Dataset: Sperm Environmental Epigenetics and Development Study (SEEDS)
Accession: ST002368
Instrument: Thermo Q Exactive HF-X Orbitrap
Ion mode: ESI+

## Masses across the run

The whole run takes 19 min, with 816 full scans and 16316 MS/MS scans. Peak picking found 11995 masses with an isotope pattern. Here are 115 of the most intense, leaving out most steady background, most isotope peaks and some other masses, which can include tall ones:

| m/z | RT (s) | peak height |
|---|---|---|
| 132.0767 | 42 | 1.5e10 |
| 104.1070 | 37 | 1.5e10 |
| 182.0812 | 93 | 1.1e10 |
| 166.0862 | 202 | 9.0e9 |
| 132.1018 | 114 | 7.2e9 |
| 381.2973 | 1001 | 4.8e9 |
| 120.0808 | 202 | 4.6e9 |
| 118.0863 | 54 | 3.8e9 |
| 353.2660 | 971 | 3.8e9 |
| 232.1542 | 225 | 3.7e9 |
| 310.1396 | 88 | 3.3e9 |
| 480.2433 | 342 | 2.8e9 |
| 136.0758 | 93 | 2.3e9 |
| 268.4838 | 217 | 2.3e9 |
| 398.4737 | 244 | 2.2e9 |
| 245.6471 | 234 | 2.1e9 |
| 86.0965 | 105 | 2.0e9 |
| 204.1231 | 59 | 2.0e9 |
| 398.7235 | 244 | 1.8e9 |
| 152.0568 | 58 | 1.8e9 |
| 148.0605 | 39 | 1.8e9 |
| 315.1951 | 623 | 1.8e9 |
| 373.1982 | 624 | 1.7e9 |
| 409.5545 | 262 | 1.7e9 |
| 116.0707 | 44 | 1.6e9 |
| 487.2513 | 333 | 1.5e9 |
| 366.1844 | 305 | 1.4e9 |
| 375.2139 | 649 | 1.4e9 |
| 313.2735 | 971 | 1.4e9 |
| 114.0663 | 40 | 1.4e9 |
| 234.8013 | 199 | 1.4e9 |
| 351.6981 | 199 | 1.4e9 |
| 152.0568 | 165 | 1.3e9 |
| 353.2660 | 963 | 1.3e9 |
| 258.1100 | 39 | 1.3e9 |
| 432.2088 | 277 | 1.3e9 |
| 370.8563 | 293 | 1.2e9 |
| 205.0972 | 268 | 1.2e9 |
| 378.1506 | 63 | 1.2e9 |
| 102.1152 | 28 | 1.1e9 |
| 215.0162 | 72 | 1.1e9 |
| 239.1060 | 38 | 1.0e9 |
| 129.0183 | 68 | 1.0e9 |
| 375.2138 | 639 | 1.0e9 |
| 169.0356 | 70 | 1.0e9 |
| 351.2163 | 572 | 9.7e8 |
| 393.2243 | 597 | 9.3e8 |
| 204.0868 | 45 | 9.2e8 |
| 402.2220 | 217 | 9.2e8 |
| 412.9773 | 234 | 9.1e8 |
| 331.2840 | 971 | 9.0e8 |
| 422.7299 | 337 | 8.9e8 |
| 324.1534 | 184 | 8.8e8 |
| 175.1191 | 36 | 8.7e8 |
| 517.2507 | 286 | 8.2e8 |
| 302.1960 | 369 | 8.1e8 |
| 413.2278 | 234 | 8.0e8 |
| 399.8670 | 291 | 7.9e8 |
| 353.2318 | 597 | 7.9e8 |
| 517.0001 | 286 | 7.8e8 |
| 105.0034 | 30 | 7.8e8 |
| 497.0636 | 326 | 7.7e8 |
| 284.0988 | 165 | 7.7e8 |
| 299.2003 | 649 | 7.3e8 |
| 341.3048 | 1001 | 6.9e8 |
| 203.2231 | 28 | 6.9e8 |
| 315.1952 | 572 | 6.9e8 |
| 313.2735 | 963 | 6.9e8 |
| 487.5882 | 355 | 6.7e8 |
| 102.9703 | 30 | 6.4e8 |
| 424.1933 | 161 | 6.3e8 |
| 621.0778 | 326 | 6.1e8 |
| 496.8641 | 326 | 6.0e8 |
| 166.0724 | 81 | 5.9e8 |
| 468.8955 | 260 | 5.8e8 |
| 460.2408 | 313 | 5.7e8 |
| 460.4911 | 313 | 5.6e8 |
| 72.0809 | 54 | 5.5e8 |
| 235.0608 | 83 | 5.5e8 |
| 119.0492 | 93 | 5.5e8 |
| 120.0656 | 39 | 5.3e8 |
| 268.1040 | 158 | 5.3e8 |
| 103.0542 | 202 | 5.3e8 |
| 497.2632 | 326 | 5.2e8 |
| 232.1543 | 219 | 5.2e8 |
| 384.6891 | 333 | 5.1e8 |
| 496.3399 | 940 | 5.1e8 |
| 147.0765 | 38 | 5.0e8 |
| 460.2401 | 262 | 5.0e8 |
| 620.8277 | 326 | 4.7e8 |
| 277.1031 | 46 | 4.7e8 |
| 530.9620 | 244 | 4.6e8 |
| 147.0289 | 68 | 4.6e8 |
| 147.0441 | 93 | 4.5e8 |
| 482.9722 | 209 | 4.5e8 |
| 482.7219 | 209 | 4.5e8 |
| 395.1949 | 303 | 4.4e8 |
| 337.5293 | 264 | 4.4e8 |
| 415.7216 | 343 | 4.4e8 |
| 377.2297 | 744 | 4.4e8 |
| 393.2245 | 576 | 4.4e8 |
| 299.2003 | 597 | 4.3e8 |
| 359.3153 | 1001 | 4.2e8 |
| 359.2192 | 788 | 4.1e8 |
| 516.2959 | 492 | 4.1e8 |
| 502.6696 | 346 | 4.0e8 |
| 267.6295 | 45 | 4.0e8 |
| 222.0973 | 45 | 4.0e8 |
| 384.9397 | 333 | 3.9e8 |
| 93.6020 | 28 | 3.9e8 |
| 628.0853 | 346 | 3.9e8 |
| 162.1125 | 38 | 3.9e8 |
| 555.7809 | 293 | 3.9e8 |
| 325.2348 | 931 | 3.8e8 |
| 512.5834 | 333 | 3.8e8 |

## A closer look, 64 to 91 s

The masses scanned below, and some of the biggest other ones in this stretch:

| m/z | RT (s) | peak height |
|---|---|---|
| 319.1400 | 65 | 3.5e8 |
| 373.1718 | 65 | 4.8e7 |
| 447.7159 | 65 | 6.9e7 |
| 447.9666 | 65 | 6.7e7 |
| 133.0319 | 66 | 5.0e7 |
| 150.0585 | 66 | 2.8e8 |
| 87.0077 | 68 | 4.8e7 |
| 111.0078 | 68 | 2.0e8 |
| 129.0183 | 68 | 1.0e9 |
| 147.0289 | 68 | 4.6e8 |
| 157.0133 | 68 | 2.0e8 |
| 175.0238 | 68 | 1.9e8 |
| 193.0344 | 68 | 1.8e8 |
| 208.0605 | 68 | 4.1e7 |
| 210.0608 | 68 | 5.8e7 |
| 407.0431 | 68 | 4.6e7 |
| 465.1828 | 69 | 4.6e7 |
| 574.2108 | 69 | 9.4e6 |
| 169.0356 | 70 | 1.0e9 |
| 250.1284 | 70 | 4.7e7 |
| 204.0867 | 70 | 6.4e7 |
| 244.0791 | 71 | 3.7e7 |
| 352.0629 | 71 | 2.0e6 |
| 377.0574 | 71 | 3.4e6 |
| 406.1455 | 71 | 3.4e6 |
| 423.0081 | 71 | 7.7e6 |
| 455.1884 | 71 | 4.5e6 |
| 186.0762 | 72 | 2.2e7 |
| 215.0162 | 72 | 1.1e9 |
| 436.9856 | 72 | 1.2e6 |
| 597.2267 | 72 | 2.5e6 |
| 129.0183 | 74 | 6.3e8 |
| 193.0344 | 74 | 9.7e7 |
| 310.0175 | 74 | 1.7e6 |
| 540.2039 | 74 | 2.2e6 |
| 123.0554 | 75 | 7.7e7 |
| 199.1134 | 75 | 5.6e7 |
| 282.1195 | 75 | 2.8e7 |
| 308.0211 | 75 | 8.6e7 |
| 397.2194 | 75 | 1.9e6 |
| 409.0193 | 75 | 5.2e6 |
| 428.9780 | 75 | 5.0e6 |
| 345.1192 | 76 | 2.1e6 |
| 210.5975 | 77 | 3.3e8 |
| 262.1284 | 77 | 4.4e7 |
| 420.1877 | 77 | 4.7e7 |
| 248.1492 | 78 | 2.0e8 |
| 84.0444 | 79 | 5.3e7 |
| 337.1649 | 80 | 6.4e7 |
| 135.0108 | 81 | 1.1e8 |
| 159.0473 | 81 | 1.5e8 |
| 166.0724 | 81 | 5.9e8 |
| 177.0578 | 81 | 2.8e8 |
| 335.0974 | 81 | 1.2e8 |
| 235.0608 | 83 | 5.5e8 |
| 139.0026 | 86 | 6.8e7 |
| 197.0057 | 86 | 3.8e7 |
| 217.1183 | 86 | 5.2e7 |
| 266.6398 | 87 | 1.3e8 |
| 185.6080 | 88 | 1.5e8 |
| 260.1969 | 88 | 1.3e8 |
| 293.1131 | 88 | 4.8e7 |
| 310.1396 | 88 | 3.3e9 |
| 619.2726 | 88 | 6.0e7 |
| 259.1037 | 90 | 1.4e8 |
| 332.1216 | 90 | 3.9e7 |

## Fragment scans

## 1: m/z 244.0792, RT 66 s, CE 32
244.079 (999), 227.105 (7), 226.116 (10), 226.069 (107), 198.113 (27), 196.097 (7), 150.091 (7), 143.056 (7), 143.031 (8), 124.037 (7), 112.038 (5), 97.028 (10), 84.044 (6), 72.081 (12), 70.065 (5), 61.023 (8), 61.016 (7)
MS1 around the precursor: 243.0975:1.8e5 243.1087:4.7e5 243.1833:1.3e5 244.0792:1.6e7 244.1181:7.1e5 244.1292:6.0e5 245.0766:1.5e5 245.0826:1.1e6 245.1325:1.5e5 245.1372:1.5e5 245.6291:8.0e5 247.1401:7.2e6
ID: Likely formula C8H15NO6 ([M+Na]+, ion C8H15NNaO6+). (p = 0.96).
Peak formulas, by exact mass: 244.079 C8H15NNaO6+ precursor | 226.069 C8H13NNaO5+ loss of H2O | 143.031 C4H8NaO4+ loss of C4H7NO2 | 124.037 C4H7NNaO2+ loss of C4H8O4 | 112.038 C3H7NNaO2+ loss of C5H8O4 | 97.028 C5H5O2+ | 84.044 C4H6NO+ loss of C4H9NaO5 | 72.081 C4H10N+ loss of C4H5NaO6 | 70.065 C4H8N+ loss of C4H7NaO6
Structure candidates for C8H15NO6 [M+Na]+, most likely first: N-acetylglucosamine, CC(=O)NC1C(O)OC(CO)C(O)C1O: 9% | N-Acetyl-D-Mannosamine, CC(=O)NC(C=O)C(O)C(O)C(O)CO: 3% | none of these: 88%

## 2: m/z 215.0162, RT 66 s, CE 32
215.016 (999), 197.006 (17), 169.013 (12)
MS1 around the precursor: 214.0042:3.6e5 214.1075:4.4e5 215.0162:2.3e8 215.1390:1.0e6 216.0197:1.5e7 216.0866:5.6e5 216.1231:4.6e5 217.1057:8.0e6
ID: [M+Na]+ of C6H8O7; best candidate, uncertain: Citric acid, O=C(O)CC(O)(CC(=O)O)C(=O)O. (p = 0.56).
Peak formulas, by exact mass: 215.016 C6H8NaO7+ precursor | 197.006 C6H6NaO6+ loss of H2O
Structure candidates for C6H8O7 [M+Na]+, most likely first: Citric acid, O=C(O)CC(O)(CC(=O)O)C(=O)O: 56% | Isocitric acid, O=C(O)CC(C(=O)O)C(O)C(=O)O: 14% | Glucaro-1,4-lactone, O=C1OC(C(O)C(=O)O)C(O)C1O: 5% | 3-hydroxypropane-1,1,3-tricarboxylic acid, O=C(O)C(O)CC(C(=O)O)C(=O)O: 4% | 5-dehydro-4-deoxy-glucaric acid, O=C(O)C(=O)CC(O)C(O)C(=O)O: 3% | none of these: 18%

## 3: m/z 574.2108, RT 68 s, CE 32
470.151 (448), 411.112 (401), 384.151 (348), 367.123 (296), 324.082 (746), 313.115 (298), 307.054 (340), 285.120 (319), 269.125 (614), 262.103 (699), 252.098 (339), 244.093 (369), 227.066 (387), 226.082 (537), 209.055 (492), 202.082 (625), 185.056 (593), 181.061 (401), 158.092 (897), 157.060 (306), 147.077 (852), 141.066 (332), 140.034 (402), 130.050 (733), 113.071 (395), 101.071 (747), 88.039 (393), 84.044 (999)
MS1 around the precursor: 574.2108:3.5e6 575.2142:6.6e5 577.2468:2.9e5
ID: Low-mass fragments fit 158.092 C6H12N3O2+, 157.060 C6H9N2O3+, 147.077 C5H11N2O3+, 141.066 C6H9N2O2+, 140.034 C6H6NO3+, 130.050 C5H8NO3+, 113.071 C5H9N2O+, 101.071 C4H9N2O+, 88.039 C3H6NO2+, 84.044 C4H6NO+. Commonly read as 84.044 (glutamate or glutamine fragment), though other structures fit. Ranked ion formulas (unconfirmed): C21H32N7O12+ 0.41. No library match.

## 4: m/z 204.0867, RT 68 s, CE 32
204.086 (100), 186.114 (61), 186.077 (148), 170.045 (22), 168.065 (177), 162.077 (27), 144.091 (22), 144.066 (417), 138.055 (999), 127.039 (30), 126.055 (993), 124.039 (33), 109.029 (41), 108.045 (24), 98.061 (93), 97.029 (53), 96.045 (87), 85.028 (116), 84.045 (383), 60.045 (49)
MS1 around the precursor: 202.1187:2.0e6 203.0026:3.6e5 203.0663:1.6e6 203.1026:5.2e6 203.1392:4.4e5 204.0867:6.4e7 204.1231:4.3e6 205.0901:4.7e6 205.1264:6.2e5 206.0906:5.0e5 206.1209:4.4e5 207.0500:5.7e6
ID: Ion formula C8H14NO5+; adduct and structure open. (p = 1.00). Likely class: Organooxygen compounds.
Peak formulas, by exact mass: 204.086 C8H14NO5+ precursor | 186.077 C8H12NO4+ loss of H2O | 168.065 C8H10NO3+ loss of 2 H2O | 144.066 C6H10NO3+ loss of C2H4O2 | 138.055 C7H8NO2+ | 126.055 C6H8NO2+ loss of C2H6O3 | 109.029 C6H5O2+ | 98.061 C5H8NO+ loss of C3H6O4 | 97.029 C5H5O2+ loss of C3H9NO3 | 96.045 C5H6NO+ loss of C3H8O4 | 85.028 C4H5O2+ loss of C4H9NO3 | 84.045 C4H6NO+ loss of C4H8O4 | 60.045 C2H6NO+ loss of C6H8O4

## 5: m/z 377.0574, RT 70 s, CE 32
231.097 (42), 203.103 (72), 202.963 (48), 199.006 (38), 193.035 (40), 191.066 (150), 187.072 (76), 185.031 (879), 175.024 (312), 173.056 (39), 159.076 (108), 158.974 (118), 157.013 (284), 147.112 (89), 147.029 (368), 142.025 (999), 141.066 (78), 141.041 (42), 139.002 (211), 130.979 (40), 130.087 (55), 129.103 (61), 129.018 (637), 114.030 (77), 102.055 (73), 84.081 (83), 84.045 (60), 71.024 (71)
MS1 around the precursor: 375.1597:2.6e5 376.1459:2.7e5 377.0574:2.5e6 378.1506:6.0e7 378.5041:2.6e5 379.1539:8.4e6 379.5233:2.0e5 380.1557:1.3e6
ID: Ranked ion formulas (unconfirmed): C11H13N4O11+ 0.90. Top candidate: [M+H]+ of C11H12N4O11. If C11H13N4O11+: fragment formulas: 187.072 C7H11N2O4+, 185.031 C5H5N4O4+, 175.024 C6H7O6+, 157.013 C6H5O5+, 147.029 C5H7O5+, 142.025 C4H4N3O3+, 141.066 C6H9N2O2+, 141.041 C4H5N4O2+, 129.018 C5H5O4+, 114.030 C3H4N3O2+, 102.055 C4H8NO2+, 84.081 C5H10N+, 84.045 C4H6NO+, 71.024 C2H3N2O+. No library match.

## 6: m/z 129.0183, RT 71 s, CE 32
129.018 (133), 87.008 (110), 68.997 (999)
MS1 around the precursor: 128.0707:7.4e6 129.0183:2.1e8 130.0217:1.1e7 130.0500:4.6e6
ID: Ion formula C5H5O4+; adduct and structure open. Possibly formed in the source. (p = 0.99).
Peak formulas, by exact mass: 129.018 C5H5O4+ precursor | 87.008 C3H3O3+ loss of C2H2O | 68.997 C3HO2+ loss of C2H4O2

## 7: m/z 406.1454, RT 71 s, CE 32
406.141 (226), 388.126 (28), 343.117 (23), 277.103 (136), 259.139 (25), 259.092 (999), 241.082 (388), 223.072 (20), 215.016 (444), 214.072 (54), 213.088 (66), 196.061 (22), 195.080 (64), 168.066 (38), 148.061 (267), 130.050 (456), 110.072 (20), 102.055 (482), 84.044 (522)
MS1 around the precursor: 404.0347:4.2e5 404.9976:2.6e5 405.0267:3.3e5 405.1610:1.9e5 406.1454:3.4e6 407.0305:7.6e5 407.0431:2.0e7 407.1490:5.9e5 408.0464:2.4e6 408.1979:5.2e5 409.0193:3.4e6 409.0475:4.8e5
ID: Likely formula C15H23N3O10 ([M+H]+, ion C15H24N3O10+). (p = 0.99). Likely class: Carboxylic acids and derivatives.
Peak formulas, by exact mass: 277.103 C10H17N2O7+ loss of C5H7NO3 | 259.092 C10H15N2O6+ loss of C5H9NO4 | 241.082 C10H13N2O5+ loss of C5H11NO5 | 214.072 C9H12NO5+ loss of C6H12N2O5 | 213.088 C9H13N2O4+ loss of C6H11NO6 | 148.061 C5H10NO4+ | 130.050 C5H8NO3+ | 102.055 C4H8NO2+ | 84.044 C4H6NO+
Structure candidates for C15H23N3O10 [M+H]+, most likely first: H-gamma-Glu-gamma-Glu-Glu-OH, NC(CCC(=O)NC(CCC(=O)NC(CCC(=O)O)C(=O)O)C(=O)O)C(=O)O: 18% | NC(CCC(=O)NC(CCC(=O)O)C(=O)NC(CCC(=O)O)C(=O)O)C(=O)O: 12% | H-Glu-Glu-Glu-OH, NC(CCC(=O)O)C(=O)NC(CCC(=O)O)C(=O)NC(CCC(=O)O)C(=O)O: 12% | none of these: 58%

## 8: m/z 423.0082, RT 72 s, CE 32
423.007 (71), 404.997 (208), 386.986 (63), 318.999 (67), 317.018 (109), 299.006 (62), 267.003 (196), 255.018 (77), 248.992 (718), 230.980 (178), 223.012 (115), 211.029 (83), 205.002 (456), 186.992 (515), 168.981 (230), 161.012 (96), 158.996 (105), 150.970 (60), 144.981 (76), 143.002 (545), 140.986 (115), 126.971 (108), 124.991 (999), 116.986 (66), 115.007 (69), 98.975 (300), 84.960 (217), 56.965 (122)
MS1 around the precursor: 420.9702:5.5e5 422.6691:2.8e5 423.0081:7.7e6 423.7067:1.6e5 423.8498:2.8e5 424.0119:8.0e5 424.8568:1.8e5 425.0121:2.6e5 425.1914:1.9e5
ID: Probably not a sample metabolite as such: calcium adduct ion, CaC13H14NO11Na+. (p = 0.69)

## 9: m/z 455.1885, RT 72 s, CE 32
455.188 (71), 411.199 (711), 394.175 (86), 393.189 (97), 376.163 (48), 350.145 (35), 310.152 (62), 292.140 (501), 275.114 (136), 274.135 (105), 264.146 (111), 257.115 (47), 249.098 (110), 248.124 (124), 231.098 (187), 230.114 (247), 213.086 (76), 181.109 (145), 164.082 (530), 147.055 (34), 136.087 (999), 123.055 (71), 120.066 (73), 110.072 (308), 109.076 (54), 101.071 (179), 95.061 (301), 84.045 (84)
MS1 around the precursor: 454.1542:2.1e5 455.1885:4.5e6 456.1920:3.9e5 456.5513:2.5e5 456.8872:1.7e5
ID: Tentative composition C18H27N6O8+. (p = 0.63).
Peak formulas, by exact mass: 455.188 C18H27N6O8+ precursor | 411.199 C17H27N6O6+ loss of CO2 | 393.189 C17H25N6O5+ loss of CH2O3 | 376.163 C17H22N5O5+ loss of CH5NO3 | 310.152 C13H20N5O4+ loss of C5H7NO4 | 275.114 C13H15N4O3+ loss of C5H12N2O5 | 264.146 C12H18N5O2+ loss of C6H9NO6 | 257.115 C12H13N6O+ loss of C6H14O7 | 248.124 C9H18N3O5+ | 231.098 C9H15N2O5+ | 230.114 C9H16N3O4+ | 213.086 C9H13N2O4+ | 181.109 C8H13N4O+ | 164.082 C8H10N3O+ | 136.087 C7H10N3+ | 123.055 C6H7N2O+ | 120.066 C4H10NO3+ | 110.072 C5H8N3+ | 109.076 C6H9N2+ | 101.071 C4H9N2O+ | 95.061 C5H7N2+ | 84.045 C4H6NO+

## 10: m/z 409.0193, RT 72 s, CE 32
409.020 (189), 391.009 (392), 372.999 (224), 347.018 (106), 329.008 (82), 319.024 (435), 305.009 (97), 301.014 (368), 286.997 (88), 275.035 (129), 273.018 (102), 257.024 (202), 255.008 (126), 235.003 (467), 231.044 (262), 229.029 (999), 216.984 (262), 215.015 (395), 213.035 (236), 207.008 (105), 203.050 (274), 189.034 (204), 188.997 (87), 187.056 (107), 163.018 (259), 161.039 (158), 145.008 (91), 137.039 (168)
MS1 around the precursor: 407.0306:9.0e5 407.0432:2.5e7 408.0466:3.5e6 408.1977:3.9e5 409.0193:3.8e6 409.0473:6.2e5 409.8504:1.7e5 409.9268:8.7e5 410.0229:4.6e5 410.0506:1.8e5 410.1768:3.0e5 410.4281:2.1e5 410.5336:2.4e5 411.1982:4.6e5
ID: Reads as metal adduct ion. (p = 0.76)

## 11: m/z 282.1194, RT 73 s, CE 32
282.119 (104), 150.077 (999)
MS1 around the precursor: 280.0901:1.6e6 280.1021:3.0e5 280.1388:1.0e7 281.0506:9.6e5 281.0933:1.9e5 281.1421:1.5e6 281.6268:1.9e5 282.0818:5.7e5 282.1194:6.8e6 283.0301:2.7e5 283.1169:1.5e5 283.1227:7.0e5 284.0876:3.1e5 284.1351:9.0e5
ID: Ion formula C11H16N5O4+; adduct and structure open. (p = 0.91). Likely class: Purine nucleosides. This scan alone may not settle the call.
Peak formulas, by exact mass: 282.119 C11H16N5O4+ precursor | 150.077 C6H8N5+ loss of C5H8O4

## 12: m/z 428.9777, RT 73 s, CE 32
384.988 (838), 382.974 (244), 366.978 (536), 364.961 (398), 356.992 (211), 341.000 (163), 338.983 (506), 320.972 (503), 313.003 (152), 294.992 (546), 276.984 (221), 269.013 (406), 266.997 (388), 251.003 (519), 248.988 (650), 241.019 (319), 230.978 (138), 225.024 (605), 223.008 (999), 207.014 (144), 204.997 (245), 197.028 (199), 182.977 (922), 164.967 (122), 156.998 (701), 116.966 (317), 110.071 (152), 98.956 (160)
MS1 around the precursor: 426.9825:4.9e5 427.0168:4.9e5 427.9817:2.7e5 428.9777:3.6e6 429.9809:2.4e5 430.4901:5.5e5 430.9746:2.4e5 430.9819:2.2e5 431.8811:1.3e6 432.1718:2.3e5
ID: Precursor loses CO2 to 384.988, CH2O2 + H2O to 364.961. Low-mass fragments fit 110.071 C5H8N3+. Commonly read as 110.071 (histidine immonium), though other structures fit. Ranked ion formulas (unconfirmed): C15H11O11P2+ 0.13. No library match.

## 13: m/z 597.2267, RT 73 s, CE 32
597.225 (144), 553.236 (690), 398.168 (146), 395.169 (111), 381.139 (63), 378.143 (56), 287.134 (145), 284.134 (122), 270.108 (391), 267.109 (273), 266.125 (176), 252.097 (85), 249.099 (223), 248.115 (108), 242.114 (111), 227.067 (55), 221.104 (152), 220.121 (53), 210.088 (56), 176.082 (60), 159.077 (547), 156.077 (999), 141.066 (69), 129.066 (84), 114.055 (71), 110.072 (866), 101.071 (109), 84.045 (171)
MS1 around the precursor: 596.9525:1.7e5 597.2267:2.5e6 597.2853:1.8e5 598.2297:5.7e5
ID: Precursor loses CO2 to 553.236. Low-mass fragments fit 159.077 C6H11N2O3+, 156.077 C6H10N3O2+, 141.066 C6H9N2O2+, 129.066 C5H9N2O2+, 114.055 C5H8NO2+, 110.072 C5H8N3+, 101.071 C4H9N2O+, 84.045 C4H6NO+. Commonly read as 110.072 (histidine immonium), 84.045 (glutamate or glutamine fragment), though other structures fit. No confident formula. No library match.

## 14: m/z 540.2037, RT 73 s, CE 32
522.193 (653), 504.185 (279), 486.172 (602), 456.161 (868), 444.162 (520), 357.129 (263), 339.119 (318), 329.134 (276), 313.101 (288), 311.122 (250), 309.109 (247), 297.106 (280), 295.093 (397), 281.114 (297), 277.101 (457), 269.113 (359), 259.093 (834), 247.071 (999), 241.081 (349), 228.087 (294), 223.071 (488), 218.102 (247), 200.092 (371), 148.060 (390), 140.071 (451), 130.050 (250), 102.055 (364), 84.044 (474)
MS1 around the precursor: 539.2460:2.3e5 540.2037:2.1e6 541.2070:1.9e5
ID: Precursor loses H2O to 522.193, 3 H2O to 486.172. Low-mass fragments fit 140.071 C7H10NO2+, 130.050 C5H8NO3+, 102.055 C4H8NO2+, 84.044 C4H6NO+. Commonly read as 84.044 (glutamate or glutamine fragment), though other structures fit. No confident formula. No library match.

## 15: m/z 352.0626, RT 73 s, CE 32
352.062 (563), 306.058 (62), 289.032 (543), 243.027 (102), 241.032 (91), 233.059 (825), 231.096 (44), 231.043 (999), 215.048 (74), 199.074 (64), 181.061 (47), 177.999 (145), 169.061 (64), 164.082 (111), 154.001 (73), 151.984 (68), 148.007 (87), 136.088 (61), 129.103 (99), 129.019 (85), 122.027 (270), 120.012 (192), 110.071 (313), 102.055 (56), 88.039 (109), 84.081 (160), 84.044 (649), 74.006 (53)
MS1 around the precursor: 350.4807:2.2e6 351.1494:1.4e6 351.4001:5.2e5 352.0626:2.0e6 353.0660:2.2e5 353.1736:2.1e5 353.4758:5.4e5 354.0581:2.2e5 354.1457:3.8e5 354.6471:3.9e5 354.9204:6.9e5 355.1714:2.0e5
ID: Likely formula C11H17N3O6S2 ([M+H]+, ion C11H18N3O6S2+). (p = 0.85).
Peak formulas, by exact mass: 352.062 C11H18N3O6S2+ precursor | 306.058 C10H16N3O4S2+ loss of CH2O2 | 289.032 C10H13N2O4S2+ loss of CH5NO2 | 243.027 C9H11N2O2S2+ loss of C2H7NO4 | 241.032 C6H13N2O4S2+ loss of C5H5NO2 | 233.059 C8H13N2O4S+ loss of C3H5NO2S | 231.043 C8H11N2O4S+ loss of C3H7NO2S | 215.048 C8H11N2O3S+ loss of C3H7NO3S | 199.074 C5H15N2O4S+ loss of C6H3NO2S | 181.061 C8H9N2O3+ loss of C3H9NO3S2 | 177.999 C5H8NO2S2+ loss of C6H10N2O4 | 169.061 C7H9N2O3+ loss of C4H9NO3S2 | 164.082 C8H10N3O+ loss of C3H8O5S2 | 151.984 C3H6NO2S2+ | 148.007 C4H6NO3S+ | 136.088 C7H10N3+ | 129.103 C6H13N2O+ | 129.019 C5H5O4+ | 122.027 C3H8NO2S+ | 120.012 C3H6NO2S+ | 110.071 C5H8N3+ | 102.055 C4H8NO2+ | 88.039 C3H6NO2+ | 84.081 C5H10N+ | 84.044 C4H6NO+ | 74.006 C2H4NS+

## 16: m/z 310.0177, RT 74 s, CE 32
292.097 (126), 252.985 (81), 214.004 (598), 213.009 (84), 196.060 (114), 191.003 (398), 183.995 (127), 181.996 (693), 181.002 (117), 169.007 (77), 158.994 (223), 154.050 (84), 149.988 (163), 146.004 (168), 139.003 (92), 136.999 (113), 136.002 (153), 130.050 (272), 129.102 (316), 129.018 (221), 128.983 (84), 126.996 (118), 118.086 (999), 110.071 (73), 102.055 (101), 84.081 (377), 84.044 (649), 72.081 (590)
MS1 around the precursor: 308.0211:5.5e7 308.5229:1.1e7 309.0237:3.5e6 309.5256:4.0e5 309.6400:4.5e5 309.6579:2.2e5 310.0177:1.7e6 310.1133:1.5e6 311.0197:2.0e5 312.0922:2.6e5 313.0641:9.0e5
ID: Low-mass fragments fit 154.050 C7H8NO3+, 102.055 C4H8NO2+, 84.081 C5H10N+, 84.044 C4H6NO+, 72.081 C4H10N+. Commonly read as 84.081 (lysine or pipecolate immonium), 84.044 (glutamate or glutamine fragment), though other structures fit. No confident formula. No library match. The spectrum may be mixed.

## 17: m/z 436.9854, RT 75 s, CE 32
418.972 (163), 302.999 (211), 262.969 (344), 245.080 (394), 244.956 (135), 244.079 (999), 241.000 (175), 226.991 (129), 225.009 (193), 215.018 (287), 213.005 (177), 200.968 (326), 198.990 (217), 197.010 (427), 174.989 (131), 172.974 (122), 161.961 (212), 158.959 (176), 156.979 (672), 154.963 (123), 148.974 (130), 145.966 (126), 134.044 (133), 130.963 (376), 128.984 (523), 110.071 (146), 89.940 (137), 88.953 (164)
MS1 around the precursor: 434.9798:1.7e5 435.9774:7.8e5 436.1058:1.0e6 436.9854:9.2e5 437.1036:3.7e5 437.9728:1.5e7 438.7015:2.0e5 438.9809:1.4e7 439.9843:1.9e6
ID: Reads as inorganic or metal-containing ion. (p = 0.80)

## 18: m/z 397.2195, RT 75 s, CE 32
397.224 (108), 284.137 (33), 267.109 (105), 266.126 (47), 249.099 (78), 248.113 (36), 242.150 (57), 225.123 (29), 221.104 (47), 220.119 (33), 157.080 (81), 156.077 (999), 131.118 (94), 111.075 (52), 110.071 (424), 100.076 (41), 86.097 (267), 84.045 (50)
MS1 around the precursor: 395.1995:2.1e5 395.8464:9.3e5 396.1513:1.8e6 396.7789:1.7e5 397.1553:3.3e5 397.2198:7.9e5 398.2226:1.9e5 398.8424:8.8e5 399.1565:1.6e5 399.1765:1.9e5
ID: Tentatively CCC(C)C(N)C(=O)NC(CCC(N)=O)C(=O)NC(Cc1cnc[nH]1)C(=O)O or a related isomer (C17H28N6O5, [M+H]+). (p = 0.51). Likely class: Polypeptides.
Peak formulas, by exact mass: 397.224 C17H29N6O5+ precursor | 267.109 C11H15N4O4+ loss of C6H14N2O | 266.126 C11H16N5O3+ loss of C6H13NO2 | 249.099 C11H13N4O3+ loss of C6H16N2O2 | 242.150 C11H20N3O3+ loss of C6H9N3O2 | 221.104 C10H13N4O2+ loss of C7H16N2O3 | 156.077 C6H10N3O2+ | 131.118 C6H15N2O+ | 110.071 C5H8N3+ | 100.076 C5H10NO+ | 86.097 C5H12N+ | 84.045 C4H6NO+
Structure candidates for C17H28N6O5 [M+H]+, most likely first: CCC(C)C(N)C(=O)NC(CCC(N)=O)C(=O)NC(Cc1cnc[nH]1)C(=O)O: 13% | none of these: 87%

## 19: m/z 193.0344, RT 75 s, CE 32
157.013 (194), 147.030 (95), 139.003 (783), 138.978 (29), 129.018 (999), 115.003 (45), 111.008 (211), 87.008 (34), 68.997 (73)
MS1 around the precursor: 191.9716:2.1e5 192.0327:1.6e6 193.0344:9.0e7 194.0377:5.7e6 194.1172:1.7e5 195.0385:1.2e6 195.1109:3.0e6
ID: Appears at about the same time as scan 2, and the two masses fit one molecule, C6H8O7, as [M+Na]+ there and [M+H]+ here. Level 2: Citric acid | C6H8O7 | [M+H]+ | O=C(O)CC(O)(CC(=O)O)C(=O)O Isomers are not excluded. Belongs to Organic acids and derivatives / Carboxylic acids and derivatives.
Peak formulas, by exact mass: 157.013 C6H5O5+ loss of 2 H2O | 147.030 C5H7O5+ loss of CH2O2 | 129.018 C5H5O4+ loss of CH2O2 + H2O | 115.003 C4H3O4+ loss of C2H6O3 | 111.008 C5H3O3+ | 87.008 C3H3O3+ loss of C3H6O4 | 68.997 C3HO2+ loss of C3H8O5

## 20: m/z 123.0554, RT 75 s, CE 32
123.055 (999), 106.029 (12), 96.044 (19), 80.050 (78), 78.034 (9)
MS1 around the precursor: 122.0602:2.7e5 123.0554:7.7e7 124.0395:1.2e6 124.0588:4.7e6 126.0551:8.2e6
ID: [M+H]+ of C6H6N2O, probably Nicotinamide, NC(=O)c1cccnc1. (p = 0.90). Likely class: Pyridines and derivatives.
Peak formulas, by exact mass: 123.055 C6H7N2O+ precursor | 106.029 C6H4NO+ loss of NH3 | 96.044 C5H6NO+ loss of HCN | 80.050 C5H6N+ loss of HNCO | 78.034 C5H4N+ loss of CH3NO
Structure candidates for C6H6N2O [M+H]+, most likely first: Nicotinamide, NC(=O)c1cccnc1: 90% | none of these: 10%

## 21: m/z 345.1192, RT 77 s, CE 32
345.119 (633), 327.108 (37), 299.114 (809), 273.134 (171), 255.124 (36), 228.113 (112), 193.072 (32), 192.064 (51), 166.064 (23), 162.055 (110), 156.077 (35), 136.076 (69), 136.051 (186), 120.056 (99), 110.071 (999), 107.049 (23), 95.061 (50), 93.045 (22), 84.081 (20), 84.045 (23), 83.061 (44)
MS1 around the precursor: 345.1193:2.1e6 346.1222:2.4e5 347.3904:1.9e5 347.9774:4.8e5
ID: Likely formula C16H16N4O5 ([M+H]+, ion C16H17N4O5+). (p = 0.74). Likely class: Carboxylic acids and derivatives.
Peak formulas, by exact mass: 345.119 C16H17N4O5+ precursor | 299.114 C15H15N4O3+ loss of CH2O2 | 273.134 C14H17N4O2+ loss of C2O3 | 228.113 C13H14N3O+ loss of C3H3NO4 | 162.055 C9H8NO2+ loss of C7H9N3O3 | 136.076 C8H10NO+ | 136.051 C6H6N3O+ | 120.056 C6H6N3+ | 110.071 C5H8N3+ | 95.061 C5H7N2+ | 83.061 C4H7N2+

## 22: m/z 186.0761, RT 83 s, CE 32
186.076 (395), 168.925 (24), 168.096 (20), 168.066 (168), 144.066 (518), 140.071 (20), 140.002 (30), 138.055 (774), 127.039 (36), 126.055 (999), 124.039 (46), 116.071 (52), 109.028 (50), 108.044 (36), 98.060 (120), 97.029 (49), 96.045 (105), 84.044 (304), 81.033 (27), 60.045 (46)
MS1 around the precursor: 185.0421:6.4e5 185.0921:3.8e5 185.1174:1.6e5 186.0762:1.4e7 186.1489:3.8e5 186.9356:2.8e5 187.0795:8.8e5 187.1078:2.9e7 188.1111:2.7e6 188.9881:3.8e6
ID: Ion formula C8H12NO4+; adduct and structure open. (p = 1.00). Likely class: Organooxygen compounds. Possibly formed in the source.
Peak formulas, by exact mass: 186.076 C8H12NO4+ precursor | 168.066 C8H10NO3+ loss of H2O | 144.066 C6H10NO3+ loss of C2H2O | 138.055 C7H8NO2+ loss of CH4O2 | 126.055 C6H8NO2+ loss of C2H4O2 | 124.039 C6H6NO2+ loss of C2H6O2 | 116.071 C5H10NO2+ loss of C3H2O2 | 109.028 C6H5O2+ loss of C2H7NO2 | 98.060 C5H8NO+ loss of C3H4O3 | 97.029 C5H5O2+ loss of C3H7NO2 | 96.045 C5H6NO+ loss of C3H6O3 | 84.044 C4H6NO+ loss of C4H6O3 | 60.045 C2H6NO+ loss of C6H6O3

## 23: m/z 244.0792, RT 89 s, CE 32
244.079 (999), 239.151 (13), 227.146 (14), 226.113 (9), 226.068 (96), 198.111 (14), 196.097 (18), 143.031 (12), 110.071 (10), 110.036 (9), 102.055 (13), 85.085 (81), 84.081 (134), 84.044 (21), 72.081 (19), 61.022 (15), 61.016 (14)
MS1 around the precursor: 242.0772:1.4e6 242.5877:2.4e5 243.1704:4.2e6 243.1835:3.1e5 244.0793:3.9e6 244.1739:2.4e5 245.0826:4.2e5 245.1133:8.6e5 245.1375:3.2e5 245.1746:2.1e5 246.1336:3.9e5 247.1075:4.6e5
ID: Likely formula C8H15NO6 ([M+Na]+, ion C8H15NNaO6+). (p = 0.98). Likely class: Organooxygen compounds.
Peak formulas, by exact mass: 244.079 C8H15NNaO6+ precursor | 226.068 C8H13NNaO5+ loss of H2O | 143.031 C4H8NaO4+ loss of C4H7NO2 | 102.055 C4H8NO2+ loss of C4H7NaO4 | 84.081 C5H10N+ loss of C3H5NaO6 | 84.044 C4H6NO+ loss of C4H9NaO5 | 72.081 C4H10N+ loss of C4H5NaO6
Structure candidates for C8H15NO6 [M+Na]+, most likely first: N-Acetyl-D-Mannosamine, CC(=O)NC(C=O)C(O)C(O)C(O)CO: 10% | N-acetylglucosamine, CC(=O)NC1C(O)OC(CO)C(O)C1O: 6% | none of these: 84%

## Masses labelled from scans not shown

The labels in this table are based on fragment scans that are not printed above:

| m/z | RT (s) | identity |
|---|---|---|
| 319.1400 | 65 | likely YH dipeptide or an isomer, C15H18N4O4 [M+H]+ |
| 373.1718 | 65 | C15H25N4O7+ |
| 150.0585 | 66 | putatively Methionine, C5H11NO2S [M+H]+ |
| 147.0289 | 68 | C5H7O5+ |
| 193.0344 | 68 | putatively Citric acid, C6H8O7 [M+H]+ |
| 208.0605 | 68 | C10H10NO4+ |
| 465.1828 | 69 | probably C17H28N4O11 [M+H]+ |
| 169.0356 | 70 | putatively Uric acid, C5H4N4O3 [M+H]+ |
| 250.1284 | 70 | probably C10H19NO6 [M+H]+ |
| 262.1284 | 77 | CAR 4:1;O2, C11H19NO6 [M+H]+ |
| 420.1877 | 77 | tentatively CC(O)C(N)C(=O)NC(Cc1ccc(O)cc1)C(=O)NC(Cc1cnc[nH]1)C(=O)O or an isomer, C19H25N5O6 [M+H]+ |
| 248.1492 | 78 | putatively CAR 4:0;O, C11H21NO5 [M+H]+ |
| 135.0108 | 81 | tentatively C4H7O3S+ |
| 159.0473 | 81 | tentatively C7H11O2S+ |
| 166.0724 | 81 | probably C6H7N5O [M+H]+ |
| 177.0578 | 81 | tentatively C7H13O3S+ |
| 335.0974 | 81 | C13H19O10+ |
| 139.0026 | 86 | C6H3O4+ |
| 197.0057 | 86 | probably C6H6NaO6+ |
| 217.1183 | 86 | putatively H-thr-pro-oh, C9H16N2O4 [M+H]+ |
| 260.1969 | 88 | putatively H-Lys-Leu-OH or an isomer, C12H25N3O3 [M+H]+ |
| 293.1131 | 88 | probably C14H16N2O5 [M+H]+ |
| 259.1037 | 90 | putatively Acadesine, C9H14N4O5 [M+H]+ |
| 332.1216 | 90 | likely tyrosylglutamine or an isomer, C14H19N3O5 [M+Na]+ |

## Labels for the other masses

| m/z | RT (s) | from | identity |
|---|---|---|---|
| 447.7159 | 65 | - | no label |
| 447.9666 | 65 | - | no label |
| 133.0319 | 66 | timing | probably [M+H-NH3]+ of the molecule that gives 150.0585 (putatively Methionine) |
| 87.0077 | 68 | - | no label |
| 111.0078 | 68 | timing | probably [M+H-2H2O]+ of the molecule that gives 147.0289 (C5H6O5) |
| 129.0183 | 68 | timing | probably [M+H-H2O]+ of the molecule that gives 147.0289 (C5H6O5) |
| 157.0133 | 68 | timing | probably [M+H-2H2O]+ of the molecule that gives 193.0344 (putatively Citric acid) |
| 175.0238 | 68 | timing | probably [M+H-H2O]+ of the molecule that gives 193.0344 (putatively Citric acid) |
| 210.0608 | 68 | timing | probably [M+NH4]+ of the molecule that gives 193.0344 (putatively Citric acid) |
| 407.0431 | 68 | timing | probably [2M+Na]+ of the molecule that gives 193.0344 (putatively Citric acid) |
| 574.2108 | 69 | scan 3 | no label |
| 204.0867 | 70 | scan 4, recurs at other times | C8H14NO5+ (perhaps background, or a peak's tail) |
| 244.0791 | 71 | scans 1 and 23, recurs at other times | probably C8H15NO6 [M+Na]+ (perhaps background, or a peak's tail) |
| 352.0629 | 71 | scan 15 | probably C11H17N3O6S2 [M+H]+ |
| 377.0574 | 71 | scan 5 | no label |
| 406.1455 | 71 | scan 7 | probably C15H23N3O10 [M+H]+ |
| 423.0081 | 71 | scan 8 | probably a calcium adduct ion |
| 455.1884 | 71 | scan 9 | tentatively C18H27N6O8+ |
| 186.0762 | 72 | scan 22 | C8H12NO4+ |
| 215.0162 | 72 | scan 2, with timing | probably [M+Na]+ of the molecule that gives 193.0344 (putatively Citric acid) |
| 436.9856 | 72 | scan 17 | probably an inorganic or metal-containing ion |
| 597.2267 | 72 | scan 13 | no label |
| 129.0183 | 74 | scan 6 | C5H5O4+ |
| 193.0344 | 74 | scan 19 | putatively Citric acid, C6H8O7 [M+H]+ |
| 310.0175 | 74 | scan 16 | no label |
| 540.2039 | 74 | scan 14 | no label |
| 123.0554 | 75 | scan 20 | likely Nicotinamide, C6H6N2O [M+H]+ |
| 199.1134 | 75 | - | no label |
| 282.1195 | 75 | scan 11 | probably C11H16N5O4+ |
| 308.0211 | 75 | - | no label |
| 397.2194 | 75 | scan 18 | tentatively CCC(C)C(N)C(=O)NC(CCC(N)=O)C(=O)NC(Cc1cnc[nH]1)C(=O)O or an isomer, C17H28N6O5 [M+H]+ |
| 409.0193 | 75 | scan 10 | probably a metal adduct ion |
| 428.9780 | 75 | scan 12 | no label |
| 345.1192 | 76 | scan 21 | probably C16H16N4O5 [M+H]+ |
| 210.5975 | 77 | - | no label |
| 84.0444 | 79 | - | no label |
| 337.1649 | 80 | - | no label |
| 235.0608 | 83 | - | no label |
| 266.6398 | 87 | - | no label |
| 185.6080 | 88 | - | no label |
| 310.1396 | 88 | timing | probably [M+H]+ of the molecule that gives 332.1216 (likely tyrosylglutamine or an isomer) |
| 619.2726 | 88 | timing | probably [2M+H]+ of the molecule that gives 332.1216 (likely tyrosylglutamine or an isomer) |

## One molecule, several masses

- At 66 s, 2 masses probably come from one molecule, putatively Methionine (C5H11NO2S): 150.0585 [M+H]+ and 133.0319 [M+H-NH3]+.
- At 68 s, 5 masses probably come from one molecule, putatively Citric acid (C6H8O7): 193.0344 [M+H]+, 210.0608 [M+NH4]+, 175.0238 [M+H-H2O]+, 157.0133 [M+H-2H2O]+ and 407.0431 [2M+Na]+.
- At 68 s, 3 masses probably come from one molecule, C5H6O5: 147.0289 [M+H]+, 129.0183 [M+H-H2O]+ and 111.0078 [M+H-2H2O]+.
- At 74 s, 2 masses probably come from one molecule, putatively Citric acid (C6H8O7): 193.0344 [M+H]+ and 215.0162 [M+Na]+.
- At 90 s, 3 masses probably come from one molecule, likely tyrosylglutamine or an isomer (C14H19N3O5): 332.1216 [M+Na]+, 310.1396 [M+H]+ and 619.2726 [2M+H]+.